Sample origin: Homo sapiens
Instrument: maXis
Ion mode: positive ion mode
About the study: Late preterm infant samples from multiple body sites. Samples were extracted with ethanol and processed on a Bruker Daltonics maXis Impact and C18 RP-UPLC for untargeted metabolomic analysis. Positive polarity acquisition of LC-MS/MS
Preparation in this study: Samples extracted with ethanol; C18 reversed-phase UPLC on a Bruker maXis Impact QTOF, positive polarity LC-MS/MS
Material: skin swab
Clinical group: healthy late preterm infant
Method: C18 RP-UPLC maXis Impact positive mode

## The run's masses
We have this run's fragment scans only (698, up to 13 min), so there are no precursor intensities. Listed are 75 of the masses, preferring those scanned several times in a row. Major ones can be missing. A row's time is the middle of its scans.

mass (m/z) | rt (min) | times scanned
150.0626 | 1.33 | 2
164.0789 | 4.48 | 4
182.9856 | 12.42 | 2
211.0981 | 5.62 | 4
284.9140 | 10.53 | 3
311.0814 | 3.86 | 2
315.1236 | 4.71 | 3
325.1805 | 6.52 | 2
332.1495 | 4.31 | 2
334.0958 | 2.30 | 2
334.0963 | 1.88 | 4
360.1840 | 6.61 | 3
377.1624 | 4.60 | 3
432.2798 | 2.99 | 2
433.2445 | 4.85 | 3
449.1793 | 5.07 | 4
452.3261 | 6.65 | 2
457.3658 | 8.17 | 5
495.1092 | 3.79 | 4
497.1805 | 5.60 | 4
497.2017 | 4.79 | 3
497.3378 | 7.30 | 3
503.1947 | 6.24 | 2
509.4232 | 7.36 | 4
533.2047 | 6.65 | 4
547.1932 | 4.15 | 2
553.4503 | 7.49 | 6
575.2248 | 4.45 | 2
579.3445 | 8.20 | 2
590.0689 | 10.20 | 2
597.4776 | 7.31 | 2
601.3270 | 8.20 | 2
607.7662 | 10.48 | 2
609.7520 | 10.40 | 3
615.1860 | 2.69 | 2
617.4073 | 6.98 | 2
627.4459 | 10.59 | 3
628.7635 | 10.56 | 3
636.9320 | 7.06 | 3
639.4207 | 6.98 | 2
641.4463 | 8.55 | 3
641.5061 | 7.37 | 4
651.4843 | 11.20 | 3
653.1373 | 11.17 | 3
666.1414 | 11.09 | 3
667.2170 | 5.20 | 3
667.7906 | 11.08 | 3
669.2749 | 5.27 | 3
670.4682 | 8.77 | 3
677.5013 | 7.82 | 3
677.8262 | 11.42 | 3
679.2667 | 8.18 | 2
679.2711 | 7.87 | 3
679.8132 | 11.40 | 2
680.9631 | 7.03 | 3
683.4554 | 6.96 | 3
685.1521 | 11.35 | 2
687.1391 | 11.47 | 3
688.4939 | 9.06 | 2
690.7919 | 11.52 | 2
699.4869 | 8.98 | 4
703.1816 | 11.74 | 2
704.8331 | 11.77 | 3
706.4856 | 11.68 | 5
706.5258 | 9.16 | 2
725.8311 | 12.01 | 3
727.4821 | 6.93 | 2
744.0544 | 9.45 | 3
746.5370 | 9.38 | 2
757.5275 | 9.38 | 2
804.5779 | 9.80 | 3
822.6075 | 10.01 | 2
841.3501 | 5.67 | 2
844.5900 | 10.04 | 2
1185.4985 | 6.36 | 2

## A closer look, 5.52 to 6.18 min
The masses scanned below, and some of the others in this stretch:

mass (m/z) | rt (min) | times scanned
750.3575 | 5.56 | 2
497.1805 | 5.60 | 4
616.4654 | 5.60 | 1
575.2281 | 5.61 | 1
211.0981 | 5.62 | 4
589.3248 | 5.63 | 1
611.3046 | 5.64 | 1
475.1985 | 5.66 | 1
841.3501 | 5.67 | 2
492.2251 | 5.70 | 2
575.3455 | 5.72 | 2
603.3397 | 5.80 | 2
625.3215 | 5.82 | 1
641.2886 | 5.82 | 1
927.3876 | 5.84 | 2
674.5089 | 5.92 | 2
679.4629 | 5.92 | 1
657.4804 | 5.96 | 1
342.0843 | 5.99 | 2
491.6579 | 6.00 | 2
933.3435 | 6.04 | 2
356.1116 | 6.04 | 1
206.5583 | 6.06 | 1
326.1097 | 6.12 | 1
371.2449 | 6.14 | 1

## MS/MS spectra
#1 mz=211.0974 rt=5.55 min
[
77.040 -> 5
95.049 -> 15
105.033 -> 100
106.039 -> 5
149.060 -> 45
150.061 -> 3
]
Likely 2-(2-Hydroxyethoxy)ethyl benzoate, O=C(OCCOCCO)c1ccccc1 (C11H14O4, [M+H]+). Likely class: Benzene and substituted derivatives.
Peaks:
- 149.060 C9H9O2+ (C2H6O2 lost)
- 105.033 C7H5O+ benzoyl
- 95.049 C6H7O+
- 77.040 C6H5+ phenyl
Possible structures for C11H14O4 [M+H]+ (probability):
- 0.75 2-(2-Hydroxyethoxy)ethyl benzoate, O=C(OCCOCCO)c1ccccc1
- 0.25 none of these

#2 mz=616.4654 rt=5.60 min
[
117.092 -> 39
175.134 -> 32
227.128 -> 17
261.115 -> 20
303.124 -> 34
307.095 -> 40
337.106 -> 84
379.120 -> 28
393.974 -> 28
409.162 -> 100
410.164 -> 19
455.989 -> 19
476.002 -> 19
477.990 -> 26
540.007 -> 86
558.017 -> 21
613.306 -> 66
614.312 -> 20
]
Best ion formula, uncertain: C30H66NO11+. Another ion of the same compound would help confirm this. Much of the strong signal is not assigned to this ion.

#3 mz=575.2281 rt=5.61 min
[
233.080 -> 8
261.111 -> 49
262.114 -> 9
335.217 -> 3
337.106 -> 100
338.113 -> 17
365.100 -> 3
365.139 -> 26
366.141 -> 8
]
Best ion formula, uncertain: C31H36NaO9+.

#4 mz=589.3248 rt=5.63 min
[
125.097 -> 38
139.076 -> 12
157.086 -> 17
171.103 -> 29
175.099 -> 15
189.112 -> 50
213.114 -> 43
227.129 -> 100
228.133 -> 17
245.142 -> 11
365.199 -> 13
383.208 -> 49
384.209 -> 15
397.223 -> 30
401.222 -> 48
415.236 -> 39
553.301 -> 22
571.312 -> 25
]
Best ion formula, uncertain: C29H49O12+.
Peaks:
- 571.312 C29H47O11+ (H2O lost)
- 553.301 C29H45O10+ (2 H2O lost)
- 415.236 C21H35O8+
- 401.222 C20H33O8+
- 397.223 C21H33O7+
- 383.208 C20H31O7+
- 365.199 C20H29O6+
- 245.142 C12H21O5+
- 227.129 C12H19O4+
- 213.114 C11H17O4+
- 189.112 C9H17O4+
- 175.099 C8H15O4+
- 171.103 C9H15O3+
- 157.086 C8H13O3+
- 139.076 C8H11O2+
- 125.097 C8H13O+

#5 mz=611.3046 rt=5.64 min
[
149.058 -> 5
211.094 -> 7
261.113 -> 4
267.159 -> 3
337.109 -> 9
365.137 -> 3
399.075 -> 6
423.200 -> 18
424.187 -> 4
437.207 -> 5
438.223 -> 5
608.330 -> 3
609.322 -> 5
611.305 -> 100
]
Best ion formula, uncertain: C29H48NaO12+.
Peaks:
- 611.305 C29H48NaO12+ precursor
- 437.207 C19H33O11+
- 337.109 C11H22NaO10+
- 211.094 C9H16NaO4+

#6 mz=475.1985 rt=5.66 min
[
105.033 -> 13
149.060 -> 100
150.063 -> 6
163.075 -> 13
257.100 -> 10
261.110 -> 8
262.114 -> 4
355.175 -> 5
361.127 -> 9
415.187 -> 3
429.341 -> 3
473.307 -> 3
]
Ion C25H31O9+, likely [M+H]+ of C25H30O9; structure open. Likely class: Benzene and substituted derivatives. Another ion of the same compound would help confirm this.
Peaks:
- 361.127 C19H21O7+
- 355.175 C18H27O7+
- 261.110 C15H17O4+
- 257.100 C12H17O6+
- 163.075 C10H11O2+
- 149.060 C9H9O2+
- 105.033 C7H5O+

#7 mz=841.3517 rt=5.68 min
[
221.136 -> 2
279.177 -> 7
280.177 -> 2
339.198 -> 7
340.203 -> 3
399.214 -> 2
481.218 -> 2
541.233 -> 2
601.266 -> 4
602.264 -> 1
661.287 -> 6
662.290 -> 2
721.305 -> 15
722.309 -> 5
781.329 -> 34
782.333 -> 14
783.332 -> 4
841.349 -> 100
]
Precursor loses C2H4O2 to 781.329, C6H12O6 to 661.287. Formula: undetermined. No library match.

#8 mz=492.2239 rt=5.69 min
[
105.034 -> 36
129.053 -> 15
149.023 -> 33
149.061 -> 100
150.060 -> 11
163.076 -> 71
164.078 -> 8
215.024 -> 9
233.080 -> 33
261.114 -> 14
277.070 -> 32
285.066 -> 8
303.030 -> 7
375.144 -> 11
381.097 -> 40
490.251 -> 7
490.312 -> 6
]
Appears at about the same time as scan 6, and together they fit one molecule, C25H30O9, as [M+H]+ there and [M+NH4]+ here. So this ion is probably C25H34NO9+.
Peaks:
- 375.144 C20H23O7+
- 277.070 C14H13O6+
- 261.114 C15H17O4+
- 233.080 C13H13O4+
- 163.076 C10H11O2+
- 149.061 C9H9O2+
- 149.023 C8H5O3+
- 105.034 C7H5O+

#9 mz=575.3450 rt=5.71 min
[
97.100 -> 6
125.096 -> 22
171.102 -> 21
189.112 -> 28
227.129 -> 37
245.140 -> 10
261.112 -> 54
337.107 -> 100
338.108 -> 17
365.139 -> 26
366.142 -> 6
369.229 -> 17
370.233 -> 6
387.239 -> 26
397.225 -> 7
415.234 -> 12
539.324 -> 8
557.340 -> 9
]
Best ion formula, uncertain: C29H51O11+.
Peaks:
- 539.324 C29H47O9+ (2 H2O lost)
- 415.234 C21H35O8+
- 397.225 C21H33O7+
- 387.239 C20H35O7+
- 369.229 C20H33O6+
- 261.112 C15H17O4+
- 245.140 C12H21O5+
- 227.129 C12H19O4+
- 189.112 C9H17O4+
- 171.102 C9H15O3+
- 125.096 C8H13O+
- 97.100 C7H13+

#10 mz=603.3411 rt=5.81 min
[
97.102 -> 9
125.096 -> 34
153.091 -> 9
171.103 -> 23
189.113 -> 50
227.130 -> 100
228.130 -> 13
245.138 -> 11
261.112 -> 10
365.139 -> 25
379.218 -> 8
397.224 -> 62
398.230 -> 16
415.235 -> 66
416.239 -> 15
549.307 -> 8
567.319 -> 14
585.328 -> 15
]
Best ion formula, uncertain: C30H51O12+.
Peaks:
- 585.328 C30H49O11+ (H2O lost)
- 567.319 C30H47O10+ (2 H2O lost)
- 549.307 C30H45O9+ (3 H2O lost)
- 415.235 C21H35O8+
- 397.224 C21H33O7+
- 261.112 C15H17O4+
- 245.138 C12H21O5+
- 227.130 C12H19O4+
- 189.113 C9H17O4+
- 171.103 C9H15O3+
- 153.091 C9H13O2+
- 125.096 C8H13O+
- 97.102 C7H13+

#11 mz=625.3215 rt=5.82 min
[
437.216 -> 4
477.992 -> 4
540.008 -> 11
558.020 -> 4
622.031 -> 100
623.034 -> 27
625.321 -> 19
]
Best ion formula, uncertain: C30H50NaO12+. This scan alone may not settle the call. Much of the strong signal is not assigned to this ion.

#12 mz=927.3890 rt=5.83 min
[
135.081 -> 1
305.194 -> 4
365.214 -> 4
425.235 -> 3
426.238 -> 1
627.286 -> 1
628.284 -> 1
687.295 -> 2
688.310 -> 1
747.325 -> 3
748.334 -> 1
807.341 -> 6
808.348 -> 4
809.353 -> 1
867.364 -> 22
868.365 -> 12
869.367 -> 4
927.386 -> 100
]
Precursor loses C2H4O2 to 867.364, C6H12O6 to 747.325. Formula: undetermined. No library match.

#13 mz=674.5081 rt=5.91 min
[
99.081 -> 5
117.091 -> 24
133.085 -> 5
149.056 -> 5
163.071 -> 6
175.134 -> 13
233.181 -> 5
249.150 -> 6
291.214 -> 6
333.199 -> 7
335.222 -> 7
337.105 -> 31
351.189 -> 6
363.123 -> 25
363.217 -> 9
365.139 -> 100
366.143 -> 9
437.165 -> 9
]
Best ion formula, uncertain: C33H72NO12+.

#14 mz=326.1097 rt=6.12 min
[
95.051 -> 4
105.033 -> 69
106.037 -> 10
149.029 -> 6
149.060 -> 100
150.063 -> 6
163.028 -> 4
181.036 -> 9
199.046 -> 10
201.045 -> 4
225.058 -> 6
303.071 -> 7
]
Formula: undetermined. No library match.

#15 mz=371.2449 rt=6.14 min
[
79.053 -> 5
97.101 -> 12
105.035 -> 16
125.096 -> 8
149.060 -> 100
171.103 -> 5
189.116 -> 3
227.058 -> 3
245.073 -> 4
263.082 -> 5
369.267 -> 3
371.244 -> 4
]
Tentative formulas, best first: C20H35O6+ 0.58; C21H31N4O2+ 0.14. If right, neutral C20H34O6, [M+H]+. If C20H35O6+: assigned product ions: 171.103 C9H15O3+, 149.060 C9H9O2+, 125.096 C8H13O+, 105.035 C7H5O+, 97.101 C7H13+, 79.053 C6H7+. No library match.

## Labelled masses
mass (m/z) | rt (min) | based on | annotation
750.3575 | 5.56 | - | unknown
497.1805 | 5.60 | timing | probably [M+Na]+ of the molecule that gives 475.1985 (C25H30O9)
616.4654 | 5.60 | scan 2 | tentatively C30H66NO11+ (the spectrum may be mixed)
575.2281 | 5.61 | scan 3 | tentatively C31H36NaO9+
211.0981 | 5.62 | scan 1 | likely 2-(2-Hydroxyethoxy)ethyl benzoate, C11H14O4 [M+H]+, usually a lab contaminant
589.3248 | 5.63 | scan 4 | tentatively C29H49O12+
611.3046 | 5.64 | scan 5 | tentatively C29H48NaO12+
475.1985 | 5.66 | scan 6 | probably C25H30O9 [M+H]+
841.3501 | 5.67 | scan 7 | unknown
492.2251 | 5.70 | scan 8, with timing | probably [M+NH4]+ of the molecule that gives 475.1985 (C25H30O9)
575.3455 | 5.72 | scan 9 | tentatively C29H51O11+
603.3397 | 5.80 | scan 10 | tentatively C30H51O12+
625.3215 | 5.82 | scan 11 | tentatively C30H50NaO12+ (the spectrum may be mixed)
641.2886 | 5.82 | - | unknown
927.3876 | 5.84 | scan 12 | unknown
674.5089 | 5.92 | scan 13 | tentatively C33H72NO12+
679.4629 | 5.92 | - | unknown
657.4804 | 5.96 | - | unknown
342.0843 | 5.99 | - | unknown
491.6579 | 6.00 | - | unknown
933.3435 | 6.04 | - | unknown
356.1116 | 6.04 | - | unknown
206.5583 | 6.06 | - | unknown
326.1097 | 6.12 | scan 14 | unknown
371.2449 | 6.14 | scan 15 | unknown

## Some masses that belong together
- At 5.66 min, 3 masses probably come from one molecule, C25H30O9: 475.1985 [M+H]+, 497.1805 [M+Na]+ and 492.2251 [M+NH4]+.